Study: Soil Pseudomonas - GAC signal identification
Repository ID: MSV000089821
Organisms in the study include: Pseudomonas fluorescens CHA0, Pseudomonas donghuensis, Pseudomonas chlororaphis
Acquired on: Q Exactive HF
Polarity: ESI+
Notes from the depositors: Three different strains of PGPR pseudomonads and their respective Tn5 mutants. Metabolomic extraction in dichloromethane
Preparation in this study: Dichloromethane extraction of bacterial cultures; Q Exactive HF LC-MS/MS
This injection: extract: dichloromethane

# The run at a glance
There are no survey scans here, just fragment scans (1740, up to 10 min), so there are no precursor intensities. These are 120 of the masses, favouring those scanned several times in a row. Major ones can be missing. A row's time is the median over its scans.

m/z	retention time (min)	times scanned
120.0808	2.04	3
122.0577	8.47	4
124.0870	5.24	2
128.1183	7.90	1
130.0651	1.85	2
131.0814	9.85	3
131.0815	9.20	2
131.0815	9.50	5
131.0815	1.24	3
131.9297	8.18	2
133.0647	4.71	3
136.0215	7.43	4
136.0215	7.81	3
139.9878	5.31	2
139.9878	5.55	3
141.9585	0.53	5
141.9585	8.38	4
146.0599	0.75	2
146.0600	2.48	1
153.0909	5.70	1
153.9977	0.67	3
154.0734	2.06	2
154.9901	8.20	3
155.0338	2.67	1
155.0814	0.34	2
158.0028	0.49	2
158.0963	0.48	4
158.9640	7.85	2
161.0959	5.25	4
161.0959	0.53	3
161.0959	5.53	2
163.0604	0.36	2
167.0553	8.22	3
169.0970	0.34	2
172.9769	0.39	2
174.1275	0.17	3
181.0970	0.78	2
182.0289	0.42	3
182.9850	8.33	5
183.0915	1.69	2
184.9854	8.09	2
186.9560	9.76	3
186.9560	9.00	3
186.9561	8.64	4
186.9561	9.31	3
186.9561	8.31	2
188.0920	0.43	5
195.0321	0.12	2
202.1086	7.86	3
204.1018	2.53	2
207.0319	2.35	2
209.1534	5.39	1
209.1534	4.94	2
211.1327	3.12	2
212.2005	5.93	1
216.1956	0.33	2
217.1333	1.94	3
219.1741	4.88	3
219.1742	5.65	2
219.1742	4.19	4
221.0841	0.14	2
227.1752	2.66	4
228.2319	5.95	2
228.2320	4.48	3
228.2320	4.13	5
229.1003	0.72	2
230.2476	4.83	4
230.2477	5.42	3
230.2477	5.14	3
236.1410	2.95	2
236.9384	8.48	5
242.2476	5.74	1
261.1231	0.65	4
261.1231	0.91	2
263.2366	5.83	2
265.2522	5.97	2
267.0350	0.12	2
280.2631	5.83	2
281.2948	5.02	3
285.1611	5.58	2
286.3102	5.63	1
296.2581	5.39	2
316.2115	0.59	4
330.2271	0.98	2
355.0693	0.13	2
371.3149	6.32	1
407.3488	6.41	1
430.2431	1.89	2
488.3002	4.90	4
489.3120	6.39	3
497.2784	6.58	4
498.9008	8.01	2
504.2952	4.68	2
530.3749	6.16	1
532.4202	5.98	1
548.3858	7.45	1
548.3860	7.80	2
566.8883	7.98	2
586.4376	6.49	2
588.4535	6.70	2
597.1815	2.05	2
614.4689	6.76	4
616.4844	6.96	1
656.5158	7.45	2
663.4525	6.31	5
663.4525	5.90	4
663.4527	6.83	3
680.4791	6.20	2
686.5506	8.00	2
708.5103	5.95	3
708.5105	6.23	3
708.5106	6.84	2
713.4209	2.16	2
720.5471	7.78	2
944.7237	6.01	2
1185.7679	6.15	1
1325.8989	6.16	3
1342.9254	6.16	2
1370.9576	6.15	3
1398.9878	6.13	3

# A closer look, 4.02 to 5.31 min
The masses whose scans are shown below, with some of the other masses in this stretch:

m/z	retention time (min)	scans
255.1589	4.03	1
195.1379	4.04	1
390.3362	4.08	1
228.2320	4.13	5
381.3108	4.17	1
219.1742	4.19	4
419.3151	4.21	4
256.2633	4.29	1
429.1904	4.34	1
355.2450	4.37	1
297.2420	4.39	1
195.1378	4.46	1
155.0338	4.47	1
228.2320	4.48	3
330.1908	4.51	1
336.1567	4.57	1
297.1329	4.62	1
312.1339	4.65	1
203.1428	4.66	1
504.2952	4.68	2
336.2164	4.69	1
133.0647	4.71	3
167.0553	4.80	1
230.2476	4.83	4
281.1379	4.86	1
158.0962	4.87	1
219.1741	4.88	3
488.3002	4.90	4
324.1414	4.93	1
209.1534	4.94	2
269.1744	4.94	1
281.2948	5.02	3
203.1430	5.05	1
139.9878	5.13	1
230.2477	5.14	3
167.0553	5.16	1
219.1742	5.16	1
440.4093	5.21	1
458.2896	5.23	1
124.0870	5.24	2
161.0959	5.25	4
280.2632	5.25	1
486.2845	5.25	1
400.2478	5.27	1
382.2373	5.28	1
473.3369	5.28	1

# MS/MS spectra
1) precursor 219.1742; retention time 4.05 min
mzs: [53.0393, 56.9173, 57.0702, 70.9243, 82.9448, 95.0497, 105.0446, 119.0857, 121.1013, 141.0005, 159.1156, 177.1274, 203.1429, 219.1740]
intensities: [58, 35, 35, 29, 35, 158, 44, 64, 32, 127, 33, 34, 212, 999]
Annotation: Ion C15H23O+, likely [M+H]+ of C15H22O; structure open. Estimated probability 0.85.
Assigned peaks: 219.1740: precursor | 203.1429: C14H19O+ | 177.1274: C12H17O+ | 121.1013: C9H13+ | 119.0857: C9H11+ | 95.0497: C6H7O+ | 57.0702: C4H9+ | 53.0393: C4H5+

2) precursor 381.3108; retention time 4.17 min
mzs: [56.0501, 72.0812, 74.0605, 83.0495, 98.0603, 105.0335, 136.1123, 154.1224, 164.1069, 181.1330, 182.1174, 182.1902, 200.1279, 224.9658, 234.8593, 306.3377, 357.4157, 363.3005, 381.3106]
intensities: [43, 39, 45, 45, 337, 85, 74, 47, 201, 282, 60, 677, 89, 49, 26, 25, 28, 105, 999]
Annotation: Ion C22H41N2O3+, likely [M+H]+ of C22H40N2O3; structure open. Estimated probability 0.87.
Assigned peaks: 381.3106: precursor | 363.3005: C22H39N2O2+ | 200.1279: C10H18NO3+ | 182.1902: C12H24N+ | 182.1174: C10H16NO2+ | 181.1330: C10H17N2O+ | 164.1069: C10H14NO+ | 154.1224: C9H16NO+ | 136.1123: C9H14N+ | 105.0335: C7H5O+ | 98.0603: C5H8NO+ | 83.0495: C5H7O+ | 74.0605: C3H8NO+ | 72.0812: C4H10N+ | 56.0501: C3H6N+
Candidates for C22H40N2O3 [M+H]+, with the chance of each: CC1(C)CC2(CC(C)(C)N1O)OC1(CCCCCCCCCCC1)NC2=O (29%) | CC1(C)CC2(CC(C)(CO)N1)OC1(CCCCCCCCCCC1)NC2=O (in silico) (4%) | not listed (67%)

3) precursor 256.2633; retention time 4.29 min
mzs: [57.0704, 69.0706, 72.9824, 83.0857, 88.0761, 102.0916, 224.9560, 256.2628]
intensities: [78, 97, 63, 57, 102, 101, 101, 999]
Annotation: Ion C16H34NO+, likely [M+H]+ of C16H33NO; structure open. Estimated probability 0.99.
Assigned peaks: 256.2628: precursor | 102.0916: C5H12NO+ | 88.0761: C4H10NO+ | 83.0857: C6H11+ | 69.0706: C5H9+ | 57.0704: C4H9+
Candidates for C16H33NO [M+H]+, with the chance of each: Palmitamide, CCCCCCCCCCCCCCCC(N)=O (35%) | not listed (65%)

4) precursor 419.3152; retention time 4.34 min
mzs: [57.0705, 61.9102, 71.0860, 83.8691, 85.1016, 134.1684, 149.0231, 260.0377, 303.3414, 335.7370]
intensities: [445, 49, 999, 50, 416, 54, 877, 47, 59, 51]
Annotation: Ion C26H43O4+, likely [M+H]+ of C26H42O4; structure open. Estimated probability 0.97. Class: Benzene and substituted derivatives.
Assigned peaks: 149.0231: C8H5O3+ | 85.1016: C6H13+ | 71.0860: C5H11+ | 57.0705: C4H9+

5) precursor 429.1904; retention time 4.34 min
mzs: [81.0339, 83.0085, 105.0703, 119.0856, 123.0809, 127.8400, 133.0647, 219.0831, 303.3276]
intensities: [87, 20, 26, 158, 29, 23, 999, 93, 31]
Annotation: Ion formula probably C24H29O7+. Estimated probability 0.88.
Assigned peaks: 133.0647: C9H9O+ | 119.0856: C9H11+ | 81.0339: C5H5O+

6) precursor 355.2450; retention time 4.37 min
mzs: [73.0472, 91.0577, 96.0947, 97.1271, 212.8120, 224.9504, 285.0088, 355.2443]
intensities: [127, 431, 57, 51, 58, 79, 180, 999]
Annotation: Reads as siloxane background ion. Estimated probability 0.95.

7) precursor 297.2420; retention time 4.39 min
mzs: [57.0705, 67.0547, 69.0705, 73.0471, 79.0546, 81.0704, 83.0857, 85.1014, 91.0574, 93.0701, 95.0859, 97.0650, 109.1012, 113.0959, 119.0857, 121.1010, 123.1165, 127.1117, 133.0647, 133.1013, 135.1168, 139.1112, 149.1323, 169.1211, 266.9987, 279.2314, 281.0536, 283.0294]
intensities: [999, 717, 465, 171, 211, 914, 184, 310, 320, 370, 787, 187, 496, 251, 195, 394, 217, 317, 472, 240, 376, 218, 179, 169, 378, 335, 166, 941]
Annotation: The ion is C18H33O3+. Estimated probability 1.00.
Assigned peaks: 279.2314: C18H31O2+ | 149.1323: C11H17+ | 139.1112: C9H15O+ | 135.1168: C10H15+ | 133.1013: C10H13+ | 133.0647: C9H9O+ | 127.1117: C8H15O+ | 123.1165: C9H15+ | 121.1010: C9H13+ | 119.0857: C9H11+ | 113.0959: C7H13O+ | 109.1012: C8H13+ | 97.0650: C6H9O+ | 95.0859: C7H11+ | 93.0701: C7H9+ | 85.1014: C6H13+ | 83.0857: C6H11+ | 81.0704: C6H9+ | 79.0546: C6H7+ | 69.0705: C5H9+ | 67.0547: C5H7+ | 57.0705: C4H9+

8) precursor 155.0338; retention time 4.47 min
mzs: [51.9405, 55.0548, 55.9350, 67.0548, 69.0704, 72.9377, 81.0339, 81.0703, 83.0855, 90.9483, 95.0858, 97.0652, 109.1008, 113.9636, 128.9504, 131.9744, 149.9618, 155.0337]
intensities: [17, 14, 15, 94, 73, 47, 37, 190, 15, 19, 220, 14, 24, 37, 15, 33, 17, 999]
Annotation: Ion formula probably C7H7O4+.

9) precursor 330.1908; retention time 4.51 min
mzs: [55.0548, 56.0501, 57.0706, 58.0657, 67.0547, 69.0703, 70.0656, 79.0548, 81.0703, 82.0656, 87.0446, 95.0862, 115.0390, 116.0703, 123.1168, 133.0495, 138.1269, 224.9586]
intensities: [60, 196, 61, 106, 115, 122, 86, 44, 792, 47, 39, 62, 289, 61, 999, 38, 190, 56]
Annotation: Ion C16H28NO6+, likely [M+H]+ of C16H27NO6; structure open. Estimated probability 0.96. Class: Fatty Acyls.
Assigned peaks: 138.1269: C9H16N+ | 123.1168: C9H15+ | 116.0703: C5H10NO2+ | 115.0390: C5H7O3+ | 95.0862: C7H11+ | 82.0656: C5H8N+ | 81.0703: C6H9+ | 79.0548: C6H7+ | 70.0656: C4H8N+ | 69.0703: C5H9+ | 67.0547: C5H7+ | 58.0657: C3H8N+ | 57.0706: C4H9+ | 56.0501: C3H6N+ | 55.0548: C4H7+

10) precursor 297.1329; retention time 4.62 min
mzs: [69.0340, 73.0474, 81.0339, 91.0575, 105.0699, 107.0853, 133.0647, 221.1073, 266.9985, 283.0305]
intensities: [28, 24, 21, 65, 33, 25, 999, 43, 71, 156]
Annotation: Ion C15H21O6+, likely [M+H]+ of C15H20O6; structure open. Estimated probability 0.94. Class: Benzene and substituted derivatives.
Assigned peaks: 133.0647: C9H9O+

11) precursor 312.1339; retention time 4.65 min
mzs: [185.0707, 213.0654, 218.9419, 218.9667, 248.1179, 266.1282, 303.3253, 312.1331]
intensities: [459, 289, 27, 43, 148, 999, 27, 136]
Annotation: Ion C17H18N3O3+, likely [M+H]+ of C17H17N3O3; structure open. Estimated probability 1.00.
Assigned peaks: 312.1331: precursor | 266.1282: C16H16N3O+ | 248.1179: C16H14N3+ | 213.0654: C12H9N2O2+ | 185.0707: C11H9N2O+
Candidates for C17H17N3O3 [M+H]+, with the chance of each: CC(C)C(NC(=O)c1cc2c(cn1)[nH]c1ccccc12)C(=O)O (31%) | CC(C)C(NC(=O)c1nccc2c1[nH]c1ccccc12)C(=O)O (in silico) (9%) | not listed (60%)

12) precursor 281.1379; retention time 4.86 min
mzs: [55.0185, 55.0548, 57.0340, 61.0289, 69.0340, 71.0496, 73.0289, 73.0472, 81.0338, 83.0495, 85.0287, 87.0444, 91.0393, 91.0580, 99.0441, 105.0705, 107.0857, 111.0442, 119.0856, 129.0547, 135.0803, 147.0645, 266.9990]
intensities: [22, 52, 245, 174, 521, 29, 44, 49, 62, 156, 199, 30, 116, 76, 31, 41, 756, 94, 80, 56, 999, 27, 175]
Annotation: The ion is C15H21O5+. Estimated probability 1.00.
Assigned peaks: 135.0803: C9H11O+ | 129.0547: C6H9O3+ | 119.0856: C9H11+ | 111.0442: C6H7O2+ | 107.0857: C8H11+ | 105.0705: C8H9+ | 91.0393: C3H7O3+ | 85.0287: C4H5O2+ | 83.0495: C5H7O+ | 81.0338: C5H5O+ | 73.0289: C3H5O2+ | 69.0340: C4H5O+ | 61.0289: C2H5O2+ | 57.0340: C3H5O+ | 55.0548: C4H7+
Candidates for C15H22O6 [M+H-H2O]+, with the chance of each: Cc1ccc(C2OC(CO)C(O)C(C(O)CO)O2)cc1C (27%) | Cc1ccc(C2OCC(O)C(C(O)C(O)CO)O2)cc1C (9%) | Cc1ccc(C2OCC(O)C(C(O)C(O)CO)O2)c(C)c1 (7%) | not listed (57%)

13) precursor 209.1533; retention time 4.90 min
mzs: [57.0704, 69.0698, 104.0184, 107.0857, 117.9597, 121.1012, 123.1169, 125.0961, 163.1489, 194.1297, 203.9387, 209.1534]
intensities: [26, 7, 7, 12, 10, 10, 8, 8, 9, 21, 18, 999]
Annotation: Ion C13H21O2+, likely [M+H]+ of C13H20O2; structure open. Estimated probability 0.93. Class: Pyrans.
Assigned peaks: 209.1534: precursor | 194.1297: C12H18O2+• | 163.1489: C12H19+ | 125.0961: C8H13O+ | 123.1169: C9H15+ | 121.1012: C9H13+ | 107.0857: C8H11+ | 69.0698: C5H9+ | 57.0704: C4H9+
Candidates for C13H20O2 [M+H]+, with the chance of each: 4,6-ditert-butylpyran-2-one, CC(C)(C)c1cc(C(C)(C)C)oc(=O)c1 (24%) | 3,6-ditert-butylpyran-2-one, CC(C)(C)c1ccc(C(C)(C)C)c(=O)o1 (3%) | not listed (73%)

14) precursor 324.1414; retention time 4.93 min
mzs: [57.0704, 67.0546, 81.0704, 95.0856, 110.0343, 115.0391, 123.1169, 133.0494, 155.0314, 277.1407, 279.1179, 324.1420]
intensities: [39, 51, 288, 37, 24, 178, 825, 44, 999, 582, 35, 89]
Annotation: Ion C14H23NNaO6+, likely [M+Na]+ of C14H23NO6; structure open. Estimated probability 0.97. Class: Fatty Acyls.
Assigned peaks: 324.1420: precursor | 155.0314: C5H8NaO4+ | 133.0494: C5H9O4+ | 123.1169: C9H15+ | 115.0391: C5H7O3+ | 81.0704: C6H9+ | 67.0546: C5H7+

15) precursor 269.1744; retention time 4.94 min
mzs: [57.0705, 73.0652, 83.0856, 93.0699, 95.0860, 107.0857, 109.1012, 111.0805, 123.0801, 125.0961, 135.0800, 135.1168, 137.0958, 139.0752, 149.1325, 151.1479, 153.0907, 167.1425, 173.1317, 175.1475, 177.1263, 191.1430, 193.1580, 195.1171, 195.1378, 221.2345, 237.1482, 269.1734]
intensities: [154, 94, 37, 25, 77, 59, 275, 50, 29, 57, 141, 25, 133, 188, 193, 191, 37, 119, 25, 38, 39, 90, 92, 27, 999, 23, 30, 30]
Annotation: Ion C15H25O4+, likely [M+H]+ of C15H24O4; structure open. Estimated probability 0.91.
Assigned peaks: 269.1734: precursor | 195.1378: C12H19O2+ | 193.1580: C13H21O+ | 191.1430: C13H19O+ | 167.1425: C11H19O+ | 151.1479: C11H19+ | 149.1325: C11H17+ | 139.0752: C8H11O2+ | 137.0958: C9H13O+ | 135.0800: C9H11O+ | 125.0961: C8H13O+ | 111.0805: C7H11O+ | 109.1012: C8H13+ | 107.0857: C8H11+ | 95.0860: C7H11+ | 73.0652: C4H9O+ | 57.0705: C4H9+

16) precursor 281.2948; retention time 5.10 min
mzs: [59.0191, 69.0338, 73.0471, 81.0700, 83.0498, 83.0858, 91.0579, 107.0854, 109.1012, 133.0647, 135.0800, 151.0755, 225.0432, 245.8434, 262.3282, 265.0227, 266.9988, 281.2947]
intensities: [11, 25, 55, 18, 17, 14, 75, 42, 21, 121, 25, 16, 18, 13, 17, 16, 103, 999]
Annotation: Ion formula probably C18H37N2+. Another ion of the same compound would help confirm this.

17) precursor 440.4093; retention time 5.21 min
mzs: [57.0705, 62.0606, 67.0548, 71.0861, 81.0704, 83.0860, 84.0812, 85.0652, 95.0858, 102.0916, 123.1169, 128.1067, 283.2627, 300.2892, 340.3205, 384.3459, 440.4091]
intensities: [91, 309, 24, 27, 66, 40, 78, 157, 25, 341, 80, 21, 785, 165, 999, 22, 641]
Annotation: Ion C27H54NO3+, likely [M+H]+ of C27H53NO3; structure open. Estimated probability 0.98. Class: Fatty Acyls.
Assigned peaks: 440.4091: precursor | 340.3205: C21H42NO2+ | 300.2892: C18H38NO2+ | 283.2627: C18H35O2+ | 123.1169: C9H15+ | 102.0916: C5H12NO+ | 85.0652: C5H9O+ | 84.0812: C5H10N+ | 83.0860: C6H11+ | 81.0704: C6H9+ | 62.0606: C2H8NO+ | 57.0705: C4H9+
Candidates for C27H53NO3 [M+H]+, with the chance of each: CCCCCCCCCCCCCCCC(=O)OCCN1C(C)(C)CC(O)CC1(C)C (in silico) (20%) | not listed (80%)

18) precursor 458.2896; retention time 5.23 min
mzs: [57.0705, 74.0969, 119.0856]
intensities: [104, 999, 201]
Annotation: Level 4: C27H40NO5+.
Assigned peaks: 119.0856: C9H11+ | 74.0969: C4H12N+ | 57.0705: C4H9+

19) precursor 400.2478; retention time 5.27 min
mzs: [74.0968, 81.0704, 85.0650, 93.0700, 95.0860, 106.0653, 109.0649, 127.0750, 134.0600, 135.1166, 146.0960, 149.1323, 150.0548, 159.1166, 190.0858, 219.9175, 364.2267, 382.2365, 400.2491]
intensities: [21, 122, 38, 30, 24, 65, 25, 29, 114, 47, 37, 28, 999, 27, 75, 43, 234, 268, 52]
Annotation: Ion C24H34NO4+, likely [M+H]+ of C24H33NO4; structure open. Estimated probability 0.86.
Assigned peaks: 400.2491: precursor | 364.2267: C24H30NO2+ | 190.0858: C11H12NO2+ | 150.0548: C8H8NO2+ | 135.1166: C10H15+ | 134.0600: C8H8NO+ | 106.0653: C7H8N+ | 81.0704: C6H9+
Candidates for C24H33NO4 [M+H]+, with the chance of each: CC(=CCCC(C)=CCc1cc(C(=O)O)ccc1N)CCC=C(C)CCC(=O)O (in silico) (17%) | not listed (83%)

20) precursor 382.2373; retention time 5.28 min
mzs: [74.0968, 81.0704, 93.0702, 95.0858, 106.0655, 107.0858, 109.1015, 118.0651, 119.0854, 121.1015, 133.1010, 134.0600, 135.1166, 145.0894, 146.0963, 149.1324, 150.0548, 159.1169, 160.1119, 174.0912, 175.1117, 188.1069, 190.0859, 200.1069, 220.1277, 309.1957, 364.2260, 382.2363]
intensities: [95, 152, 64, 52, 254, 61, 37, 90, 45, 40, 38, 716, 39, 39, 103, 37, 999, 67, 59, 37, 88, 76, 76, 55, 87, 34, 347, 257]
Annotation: Appears at about the same time as scan 19, and the two masses fit one molecule, C24H33NO4, as [M+H]+ there and [M+H-H2O]+ here. So this ion is probably C24H32NO3+.
Assigned peaks: 382.2363: precursor | 200.1069: C13H14NO+ | 190.0859: C11H12NO2+ | 188.1069: C12H14NO+ | 175.1117: C12H15O+ | 160.1119: C11H14N+ | 159.1169: C12H15+ | 150.0548: C8H8NO2+ | 146.0963: C10H12N+ | 134.0600: C8H8NO+ | 119.0854: C9H11+ | 118.0651: C8H8N+ | 107.0858: C8H11+ | 106.0655: C7H8N+ | 95.0858: C7H11+ | 93.0702: C7H9+ | 81.0704: C6H9+ | 74.0968: C4H12N+

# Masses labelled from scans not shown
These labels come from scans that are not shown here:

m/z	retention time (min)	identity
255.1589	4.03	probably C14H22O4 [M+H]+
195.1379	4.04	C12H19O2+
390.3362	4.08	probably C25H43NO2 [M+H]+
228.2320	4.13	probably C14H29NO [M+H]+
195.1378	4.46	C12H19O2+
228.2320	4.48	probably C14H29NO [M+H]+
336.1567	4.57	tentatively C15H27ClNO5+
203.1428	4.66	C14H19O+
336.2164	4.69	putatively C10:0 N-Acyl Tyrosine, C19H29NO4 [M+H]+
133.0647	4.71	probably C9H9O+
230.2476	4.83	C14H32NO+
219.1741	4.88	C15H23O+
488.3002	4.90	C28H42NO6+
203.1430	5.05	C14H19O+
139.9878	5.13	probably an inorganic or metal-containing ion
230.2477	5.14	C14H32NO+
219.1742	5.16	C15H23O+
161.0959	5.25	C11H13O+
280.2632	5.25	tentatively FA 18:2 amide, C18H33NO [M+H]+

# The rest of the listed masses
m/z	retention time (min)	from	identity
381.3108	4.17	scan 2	probably C22H40N2O3 [M+H]+
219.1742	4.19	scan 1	probably C15H22O [M+H]+
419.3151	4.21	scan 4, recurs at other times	probably C26H42O4 [M+H]+ (perhaps background, or a peak's tail)
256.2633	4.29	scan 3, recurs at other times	probably C16H33NO [M+H]+ (perhaps background, or a peak's tail)
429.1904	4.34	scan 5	tentatively C24H29O7+
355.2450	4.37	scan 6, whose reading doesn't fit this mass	not assigned
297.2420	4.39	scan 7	C18H33O3+
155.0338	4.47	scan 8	tentatively C7H7O4+
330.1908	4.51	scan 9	probably C16H27NO6 [M+H]+
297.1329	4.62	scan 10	probably C15H20O6 [M+H]+
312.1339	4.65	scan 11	probably C17H17N3O3 [M+H]+
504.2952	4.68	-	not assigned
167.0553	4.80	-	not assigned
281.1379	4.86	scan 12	C15H21O5+
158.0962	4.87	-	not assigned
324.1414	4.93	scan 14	probably C14H23NO6 [M+Na]+
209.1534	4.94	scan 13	probably C13H20O2 [M+H]+
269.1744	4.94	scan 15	probably C15H24O4 [M+H]+
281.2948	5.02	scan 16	tentatively C18H37N2+
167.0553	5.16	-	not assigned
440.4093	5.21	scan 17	probably C27H53NO3 [M+H]+
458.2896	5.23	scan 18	C27H40NO5+
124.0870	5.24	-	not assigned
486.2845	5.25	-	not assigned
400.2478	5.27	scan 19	probably C24H33NO4 [M+H]+
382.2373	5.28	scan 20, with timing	probably [M+H-H2O]+ of the molecule that gives 400.2478 (C24H33NO4)
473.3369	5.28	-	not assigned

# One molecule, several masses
- At 5.27 min, 2 masses probably come from one molecule, C24H33NO4: 400.2478 [M+H]+ and 382.2373 [M+H-H2O]+.